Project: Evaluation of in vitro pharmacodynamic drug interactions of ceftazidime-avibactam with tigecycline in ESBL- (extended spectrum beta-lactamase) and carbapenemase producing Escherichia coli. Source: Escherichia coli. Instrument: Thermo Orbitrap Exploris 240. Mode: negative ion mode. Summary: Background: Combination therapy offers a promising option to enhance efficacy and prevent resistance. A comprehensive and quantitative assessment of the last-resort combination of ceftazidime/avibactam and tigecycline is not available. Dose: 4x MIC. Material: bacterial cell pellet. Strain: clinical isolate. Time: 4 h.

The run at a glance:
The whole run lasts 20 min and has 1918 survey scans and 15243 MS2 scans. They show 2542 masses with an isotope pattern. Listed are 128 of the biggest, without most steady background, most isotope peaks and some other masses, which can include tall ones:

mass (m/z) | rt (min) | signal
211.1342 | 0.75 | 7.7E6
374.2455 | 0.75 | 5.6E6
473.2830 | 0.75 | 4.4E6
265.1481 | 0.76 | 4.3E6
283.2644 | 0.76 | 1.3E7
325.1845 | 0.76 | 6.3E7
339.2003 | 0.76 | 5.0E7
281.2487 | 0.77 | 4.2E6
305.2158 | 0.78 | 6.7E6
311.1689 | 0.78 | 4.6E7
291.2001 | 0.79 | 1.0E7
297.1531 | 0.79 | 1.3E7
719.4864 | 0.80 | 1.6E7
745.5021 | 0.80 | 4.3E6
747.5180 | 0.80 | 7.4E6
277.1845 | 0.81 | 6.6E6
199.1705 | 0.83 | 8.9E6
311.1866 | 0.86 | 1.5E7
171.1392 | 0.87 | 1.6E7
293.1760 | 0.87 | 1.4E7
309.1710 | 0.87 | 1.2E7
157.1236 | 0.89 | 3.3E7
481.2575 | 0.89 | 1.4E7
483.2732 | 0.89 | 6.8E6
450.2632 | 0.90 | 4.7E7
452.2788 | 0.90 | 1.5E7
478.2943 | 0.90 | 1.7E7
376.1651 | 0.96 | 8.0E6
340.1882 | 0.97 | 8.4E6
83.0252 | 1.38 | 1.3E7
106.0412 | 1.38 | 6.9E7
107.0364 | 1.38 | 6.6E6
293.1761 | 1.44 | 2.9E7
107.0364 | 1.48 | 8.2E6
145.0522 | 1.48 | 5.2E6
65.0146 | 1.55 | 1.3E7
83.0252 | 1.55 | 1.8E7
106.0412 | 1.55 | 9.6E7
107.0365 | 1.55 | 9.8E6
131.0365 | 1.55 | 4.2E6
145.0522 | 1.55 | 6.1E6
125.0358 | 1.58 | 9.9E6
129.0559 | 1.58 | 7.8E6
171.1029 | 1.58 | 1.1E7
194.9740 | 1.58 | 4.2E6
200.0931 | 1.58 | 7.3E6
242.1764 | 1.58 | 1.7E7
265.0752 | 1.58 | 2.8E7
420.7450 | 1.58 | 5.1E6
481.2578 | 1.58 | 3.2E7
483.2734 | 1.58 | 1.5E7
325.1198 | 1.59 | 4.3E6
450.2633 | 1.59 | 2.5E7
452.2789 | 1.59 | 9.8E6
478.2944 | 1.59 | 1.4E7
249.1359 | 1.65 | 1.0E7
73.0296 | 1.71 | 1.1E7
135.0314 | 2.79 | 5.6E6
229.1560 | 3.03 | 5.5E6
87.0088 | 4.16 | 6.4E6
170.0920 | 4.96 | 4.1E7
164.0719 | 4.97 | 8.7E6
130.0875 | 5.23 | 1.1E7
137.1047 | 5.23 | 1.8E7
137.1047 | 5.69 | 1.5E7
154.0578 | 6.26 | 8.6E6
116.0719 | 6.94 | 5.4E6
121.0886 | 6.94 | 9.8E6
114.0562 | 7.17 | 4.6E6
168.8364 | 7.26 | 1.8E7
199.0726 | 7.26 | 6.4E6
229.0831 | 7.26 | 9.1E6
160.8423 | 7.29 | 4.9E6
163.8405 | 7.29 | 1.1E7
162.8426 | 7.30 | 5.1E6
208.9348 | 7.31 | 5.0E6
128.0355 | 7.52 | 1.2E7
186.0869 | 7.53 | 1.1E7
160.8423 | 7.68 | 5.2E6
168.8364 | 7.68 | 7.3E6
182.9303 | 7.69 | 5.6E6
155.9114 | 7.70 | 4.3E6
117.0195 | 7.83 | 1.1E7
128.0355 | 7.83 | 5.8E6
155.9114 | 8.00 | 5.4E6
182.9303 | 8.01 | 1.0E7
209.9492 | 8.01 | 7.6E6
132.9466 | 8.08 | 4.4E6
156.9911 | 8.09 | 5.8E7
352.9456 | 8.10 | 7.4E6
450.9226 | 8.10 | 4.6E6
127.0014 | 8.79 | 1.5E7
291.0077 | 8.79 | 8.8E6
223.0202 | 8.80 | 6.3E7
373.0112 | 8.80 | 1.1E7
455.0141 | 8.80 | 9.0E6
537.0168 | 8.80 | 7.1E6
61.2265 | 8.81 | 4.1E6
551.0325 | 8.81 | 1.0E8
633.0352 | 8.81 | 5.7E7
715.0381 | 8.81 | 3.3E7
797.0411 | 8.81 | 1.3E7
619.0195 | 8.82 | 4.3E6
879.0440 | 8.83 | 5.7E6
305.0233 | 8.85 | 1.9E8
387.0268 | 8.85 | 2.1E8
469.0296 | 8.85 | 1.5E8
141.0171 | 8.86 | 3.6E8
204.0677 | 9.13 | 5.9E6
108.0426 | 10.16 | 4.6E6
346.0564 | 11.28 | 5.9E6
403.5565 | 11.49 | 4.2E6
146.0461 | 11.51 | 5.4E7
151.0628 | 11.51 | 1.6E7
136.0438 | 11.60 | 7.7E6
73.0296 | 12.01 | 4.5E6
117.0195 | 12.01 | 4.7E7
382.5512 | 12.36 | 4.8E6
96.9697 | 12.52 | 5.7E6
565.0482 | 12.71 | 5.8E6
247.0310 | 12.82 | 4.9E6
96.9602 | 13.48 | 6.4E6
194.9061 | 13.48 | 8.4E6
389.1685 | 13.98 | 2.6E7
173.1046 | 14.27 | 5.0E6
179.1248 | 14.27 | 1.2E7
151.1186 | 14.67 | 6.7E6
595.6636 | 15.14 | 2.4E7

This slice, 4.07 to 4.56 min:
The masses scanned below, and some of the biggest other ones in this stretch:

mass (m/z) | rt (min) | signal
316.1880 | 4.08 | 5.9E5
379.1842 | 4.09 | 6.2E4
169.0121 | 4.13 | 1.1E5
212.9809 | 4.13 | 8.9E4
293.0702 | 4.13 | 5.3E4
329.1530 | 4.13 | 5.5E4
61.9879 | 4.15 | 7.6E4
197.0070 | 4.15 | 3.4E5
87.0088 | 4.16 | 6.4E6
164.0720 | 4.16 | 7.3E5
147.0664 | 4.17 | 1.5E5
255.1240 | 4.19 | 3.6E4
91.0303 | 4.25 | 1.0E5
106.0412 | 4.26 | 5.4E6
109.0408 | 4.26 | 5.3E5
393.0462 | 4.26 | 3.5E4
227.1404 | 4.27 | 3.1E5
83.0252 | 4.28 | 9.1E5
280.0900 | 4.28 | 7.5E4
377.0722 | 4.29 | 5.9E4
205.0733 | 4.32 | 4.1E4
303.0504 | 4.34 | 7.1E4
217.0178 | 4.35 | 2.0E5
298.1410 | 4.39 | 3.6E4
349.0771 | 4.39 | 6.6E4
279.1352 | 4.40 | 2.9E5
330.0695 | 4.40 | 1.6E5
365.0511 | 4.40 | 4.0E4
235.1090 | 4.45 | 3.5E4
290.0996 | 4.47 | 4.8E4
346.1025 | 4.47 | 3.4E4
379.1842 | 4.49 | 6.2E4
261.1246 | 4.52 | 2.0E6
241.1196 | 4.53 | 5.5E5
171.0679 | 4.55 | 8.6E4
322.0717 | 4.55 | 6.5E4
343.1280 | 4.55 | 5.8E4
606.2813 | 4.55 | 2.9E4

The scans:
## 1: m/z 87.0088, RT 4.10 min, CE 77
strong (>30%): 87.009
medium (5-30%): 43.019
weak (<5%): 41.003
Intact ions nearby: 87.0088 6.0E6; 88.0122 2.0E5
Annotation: The ion is C3H3O3-. (p = 1.00).
Fragment ions: m/z 87.009 C3H3O3- (precursor); m/z 43.019 C2H3O- (loss of CO2); m/z 41.003 C2HO- (loss of CH2O2)

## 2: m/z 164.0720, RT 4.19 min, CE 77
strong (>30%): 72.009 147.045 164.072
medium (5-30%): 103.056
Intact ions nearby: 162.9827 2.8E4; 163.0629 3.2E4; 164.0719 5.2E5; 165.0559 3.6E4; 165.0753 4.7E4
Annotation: Best structure, with high confidence: Phenylalanine, NC(Cc1ccccc1)C(=O)O (C9H11NO2, [M-H]-). (p = 0.97). Likely class: Carboxylic acids and derivatives.
Fragment ions: m/z 164.072 C9H10NO2- (precursor); m/z 147.045 C9H7O2- (loss of NH3); m/z 103.056 C8H7- (loss of CH3NO2); m/z 72.009 C2H2NO2- (loss of C7H8)
Structure candidates for C9H11NO2 [M-H]-, most likely first: Phenylalanine, NC(Cc1ccccc1)C(=O)O: 0.97; not listed: 0.03

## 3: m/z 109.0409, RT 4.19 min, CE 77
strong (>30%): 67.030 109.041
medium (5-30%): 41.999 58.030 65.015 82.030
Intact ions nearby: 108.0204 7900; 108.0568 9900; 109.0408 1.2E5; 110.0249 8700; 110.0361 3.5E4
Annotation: Likely formula C5H6N2O ([M-H]-, ion C5H5N2O-). (p = 0.98).
Fragment ions: m/z 109.041 C5H5N2O- (precursor); m/z 82.030 C4H4NO- (loss of HCN); m/z 67.030 C3H3N2- (loss of C2H2O); m/z 65.015 C3HN2- (loss of C2H4O); m/z 41.999 CNO- (loss of C4H5N)
Structure candidates for C5H6N2O [M-H]-, most likely first: N-(1-cyanoethenyl)acetamide, C=C(C#N)NC(C)=O: 0.09; 1-(1H-pyrazol-4-yl)ethanone, CC(=O)c1cn[nH]c1: 0.09; not listed: 0.82

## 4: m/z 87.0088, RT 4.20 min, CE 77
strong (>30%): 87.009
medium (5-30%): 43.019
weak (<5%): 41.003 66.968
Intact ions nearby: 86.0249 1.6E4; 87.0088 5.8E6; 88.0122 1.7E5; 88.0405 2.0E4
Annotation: The ion is C3H3O3-. (p = 1.00).
Fragment ions: m/z 87.009 C3H3O3- (precursor); m/z 43.019 C2H3O- (loss of CO2); m/z 41.003 C2HO- (loss of CH2O2)

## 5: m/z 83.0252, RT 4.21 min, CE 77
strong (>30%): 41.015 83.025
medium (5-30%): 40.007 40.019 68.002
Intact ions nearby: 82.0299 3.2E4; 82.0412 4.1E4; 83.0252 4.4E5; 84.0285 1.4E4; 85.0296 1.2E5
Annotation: Likely formula C3H4N2O ([M-H]-, ion C3H3N2O-). (p = 0.98).
Fragment ions: m/z 83.025 C3H3N2O- (precursor); m/z 68.002 C2N2O-•; m/z 40.019 C2H2N- (loss of HNCO)
Structure candidates for C3H4N2O [M-H]-, most likely first: N-cyanoacetamide, CC(=O)NC#N: 0.43; not listed: 0.57

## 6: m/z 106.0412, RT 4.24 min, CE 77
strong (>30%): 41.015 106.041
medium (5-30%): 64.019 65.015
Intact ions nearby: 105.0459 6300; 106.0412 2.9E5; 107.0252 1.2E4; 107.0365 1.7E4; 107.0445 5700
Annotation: Likely formula C5H5N3 ([M-H]-, ion C5H4N3-). (p = 0.90).
Fragment ions: m/z 106.041 C5H4N3- (precursor); m/z 65.015 C3HN2- (loss of C2H3N); m/z 64.019 C4H2N- (loss of CH2N2)
Structure candidates for C5H5N3 [M-H]-, most likely first: 5-ethynyl-1H-imidazol-2-amine, C#Cc1cnc(N)[nH]1: 0.11; CC(CC#N)=NC#N (in silico): 0.04; not listed: 0.85

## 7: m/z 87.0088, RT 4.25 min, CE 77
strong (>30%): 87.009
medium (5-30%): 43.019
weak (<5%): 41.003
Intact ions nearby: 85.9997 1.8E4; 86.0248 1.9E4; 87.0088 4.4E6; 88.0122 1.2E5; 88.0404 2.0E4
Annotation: The ion is C3H3O3-. (p = 1.00).
Fragment ions: m/z 87.009 C3H3O3- (precursor); m/z 43.019 C2H3O- (loss of CO2); m/z 41.003 C2HO- (loss of CH2O2)

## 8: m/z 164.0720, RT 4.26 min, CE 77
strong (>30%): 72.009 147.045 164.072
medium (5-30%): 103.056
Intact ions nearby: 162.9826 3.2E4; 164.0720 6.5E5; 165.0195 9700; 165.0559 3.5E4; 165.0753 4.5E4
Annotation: Best structure, with high confidence: Phenylalanine, NC(Cc1ccccc1)C(=O)O (C9H11NO2, [M-H]-). (p = 0.97).
Fragment ions: m/z 164.072 C9H10NO2- (precursor); m/z 147.045 C9H7O2- (loss of NH3); m/z 103.056 C8H7- (loss of CH3NO2); m/z 72.009 C2H2NO2- (loss of C7H8)
Structure candidates for C9H11NO2 [M-H]-, most likely first: Phenylalanine, NC(Cc1ccccc1)C(=O)O: 0.97; not listed: 0.03

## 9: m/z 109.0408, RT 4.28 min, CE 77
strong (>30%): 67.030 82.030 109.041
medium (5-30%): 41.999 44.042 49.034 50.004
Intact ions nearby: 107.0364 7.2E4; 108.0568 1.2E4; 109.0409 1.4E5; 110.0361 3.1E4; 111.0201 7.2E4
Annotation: Likely formula C5H6N2O ([M-H]-, ion C5H5N2O-). (p = 0.96).
Fragment ions: m/z 109.041 C5H5N2O- (precursor); m/z 82.030 C4H4NO- (loss of HCN); m/z 67.030 C3H3N2- (loss of C2H2O); m/z 50.004 C3N- (loss of C2H5NO); m/z 41.999 CNO- (loss of C4H5N)
Structure candidates for C5H6N2O [M-H]-, most likely first: N-(1-cyanoethenyl)acetamide, C=C(C#N)NC(C)=O: 0.09; 1-(1H-pyrazol-4-yl)ethanone, CC(=O)c1cn[nH]c1: 0.09; not listed: 0.82

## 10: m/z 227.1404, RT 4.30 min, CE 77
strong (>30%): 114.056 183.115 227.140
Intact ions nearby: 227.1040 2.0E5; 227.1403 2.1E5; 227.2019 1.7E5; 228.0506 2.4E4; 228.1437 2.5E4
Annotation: The ion is C11H19N2O3-. (p = 0.96).
Fragment ions: m/z 227.140 C11H19N2O3- (precursor); m/z 183.115 C9H15N2O2- (loss of C2H4O); m/z 114.056 C5H8NO2- (loss of C6H11NO)

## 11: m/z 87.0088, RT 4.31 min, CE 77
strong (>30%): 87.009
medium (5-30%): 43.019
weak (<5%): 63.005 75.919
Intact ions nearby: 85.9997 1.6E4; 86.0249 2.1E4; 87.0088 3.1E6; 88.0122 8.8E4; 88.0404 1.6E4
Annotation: The ion is C3H3O3-. (p = 1.00).
Fragment ions: m/z 87.009 C3H3O3- (precursor); m/z 43.019 C2H3O- (loss of CO2)

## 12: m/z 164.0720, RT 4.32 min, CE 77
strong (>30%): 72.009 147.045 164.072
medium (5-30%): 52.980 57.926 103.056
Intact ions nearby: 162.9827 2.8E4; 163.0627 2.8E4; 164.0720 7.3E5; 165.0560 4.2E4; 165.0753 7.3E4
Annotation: Best structure, with high confidence: Phenylalanine, NC(Cc1ccccc1)C(=O)O (C9H11NO2, [M-H]-). (p = 0.96). Likely class: Carboxylic acids and derivatives.
Fragment ions: m/z 164.072 C9H10NO2- (precursor); m/z 147.045 C9H7O2- (loss of NH3); m/z 103.056 C8H7- (loss of CH3NO2); m/z 72.009 C2H2NO2- (loss of C7H8)
Structure candidates for C9H11NO2 [M-H]-, most likely first: Phenylalanine, NC(Cc1ccccc1)C(=O)O: 0.96; not listed: 0.04

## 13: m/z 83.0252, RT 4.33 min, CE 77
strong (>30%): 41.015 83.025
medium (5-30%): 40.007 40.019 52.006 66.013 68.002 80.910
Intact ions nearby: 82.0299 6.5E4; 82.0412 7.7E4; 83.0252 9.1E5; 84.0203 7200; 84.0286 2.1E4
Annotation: Likely formula C3H4N2O ([M-H]-, ion C3H3N2O-). (p = 0.96).
Fragment ions: m/z 83.025 C3H3N2O- (precursor); m/z 68.002 C2N2O-•; m/z 52.006 C2N2-•; m/z 40.019 C2H2N- (loss of HNCO)
Structure candidates for C3H4N2O [M-H]-, most likely first: N-cyanoacetamide, CC(=O)NC#N: 0.43; not listed: 0.57

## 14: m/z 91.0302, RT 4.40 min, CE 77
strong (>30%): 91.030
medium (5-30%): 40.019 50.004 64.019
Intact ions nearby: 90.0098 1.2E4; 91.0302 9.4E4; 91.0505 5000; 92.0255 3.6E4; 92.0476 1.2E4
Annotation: The ion is C5H3N2-. (p = 1.00).
Fragment ions: m/z 91.030 C5H3N2- (precursor); m/z 64.019 C4H2N- (loss of HCN); m/z 50.004 C3N- (loss of C2H3N)

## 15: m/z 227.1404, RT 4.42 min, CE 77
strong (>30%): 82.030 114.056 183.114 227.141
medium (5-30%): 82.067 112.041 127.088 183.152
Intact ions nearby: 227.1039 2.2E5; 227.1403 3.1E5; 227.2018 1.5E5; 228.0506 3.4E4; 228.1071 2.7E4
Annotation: The ion is C11H19N2O3-. (p = 0.99).
Fragment ions: m/z 227.141 C11H19N2O3- (precursor); m/z 183.114 C9H15N2O2- (loss of C2H4O); m/z 127.088 C6H11N2O- (loss of C5H8O2); m/z 114.056 C5H8NO2- (loss of C6H11NO); m/z 112.041 C5H6NO2- (loss of C6H13NO); m/z 82.067 C5H8N- (loss of C6H11NO3); m/z 82.030 C4H4NO- (loss of C7H15NO2)

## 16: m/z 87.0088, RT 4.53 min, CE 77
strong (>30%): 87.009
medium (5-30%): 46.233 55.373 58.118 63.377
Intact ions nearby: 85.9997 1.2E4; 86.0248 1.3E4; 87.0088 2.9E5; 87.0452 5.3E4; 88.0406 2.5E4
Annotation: The ion is C3H3O3-. A better scan would help confirm this.

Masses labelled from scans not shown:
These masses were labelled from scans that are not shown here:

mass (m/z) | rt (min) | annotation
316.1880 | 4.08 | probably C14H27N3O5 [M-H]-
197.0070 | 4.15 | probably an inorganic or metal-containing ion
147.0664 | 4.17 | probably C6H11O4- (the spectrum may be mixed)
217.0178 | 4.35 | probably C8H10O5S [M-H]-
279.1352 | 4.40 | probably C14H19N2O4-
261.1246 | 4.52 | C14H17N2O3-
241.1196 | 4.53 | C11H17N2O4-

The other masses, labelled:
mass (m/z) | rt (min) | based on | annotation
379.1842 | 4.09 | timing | probably [M+NO3]- of the molecule that gives 316.1880 (C14H27N3O5)
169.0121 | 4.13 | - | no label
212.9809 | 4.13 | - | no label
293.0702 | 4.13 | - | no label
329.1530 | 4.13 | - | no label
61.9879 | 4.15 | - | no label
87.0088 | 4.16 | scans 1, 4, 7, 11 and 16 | C3H3O3-
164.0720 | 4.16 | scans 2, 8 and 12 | Phenylalanine, C9H11NO2 [M-H]-
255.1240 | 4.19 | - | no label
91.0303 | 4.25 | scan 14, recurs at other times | C5H3N2- (perhaps background, or a peak's tail)
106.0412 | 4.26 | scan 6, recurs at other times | probably C5H5N3 [M-H]- (perhaps background, or a peak's tail)
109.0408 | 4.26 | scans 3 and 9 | probably C5H6N2O [M-H]-
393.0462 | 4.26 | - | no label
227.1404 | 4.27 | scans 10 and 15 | C11H19N2O3-
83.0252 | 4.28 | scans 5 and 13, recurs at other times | probably C3H4N2O [M-H]- (perhaps background, or a peak's tail)
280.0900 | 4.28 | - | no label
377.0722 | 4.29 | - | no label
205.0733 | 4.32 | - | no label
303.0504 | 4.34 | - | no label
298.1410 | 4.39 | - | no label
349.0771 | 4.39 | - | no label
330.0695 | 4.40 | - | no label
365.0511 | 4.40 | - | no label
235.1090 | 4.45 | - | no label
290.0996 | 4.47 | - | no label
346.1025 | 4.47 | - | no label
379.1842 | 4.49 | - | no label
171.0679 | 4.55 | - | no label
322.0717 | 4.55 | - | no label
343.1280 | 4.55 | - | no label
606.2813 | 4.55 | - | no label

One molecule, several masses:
- At 4.08 min, 2 masses probably come from one molecule, C14H27N3O5: 316.1880 [M-H]- and 379.1842 [M+NO3]-.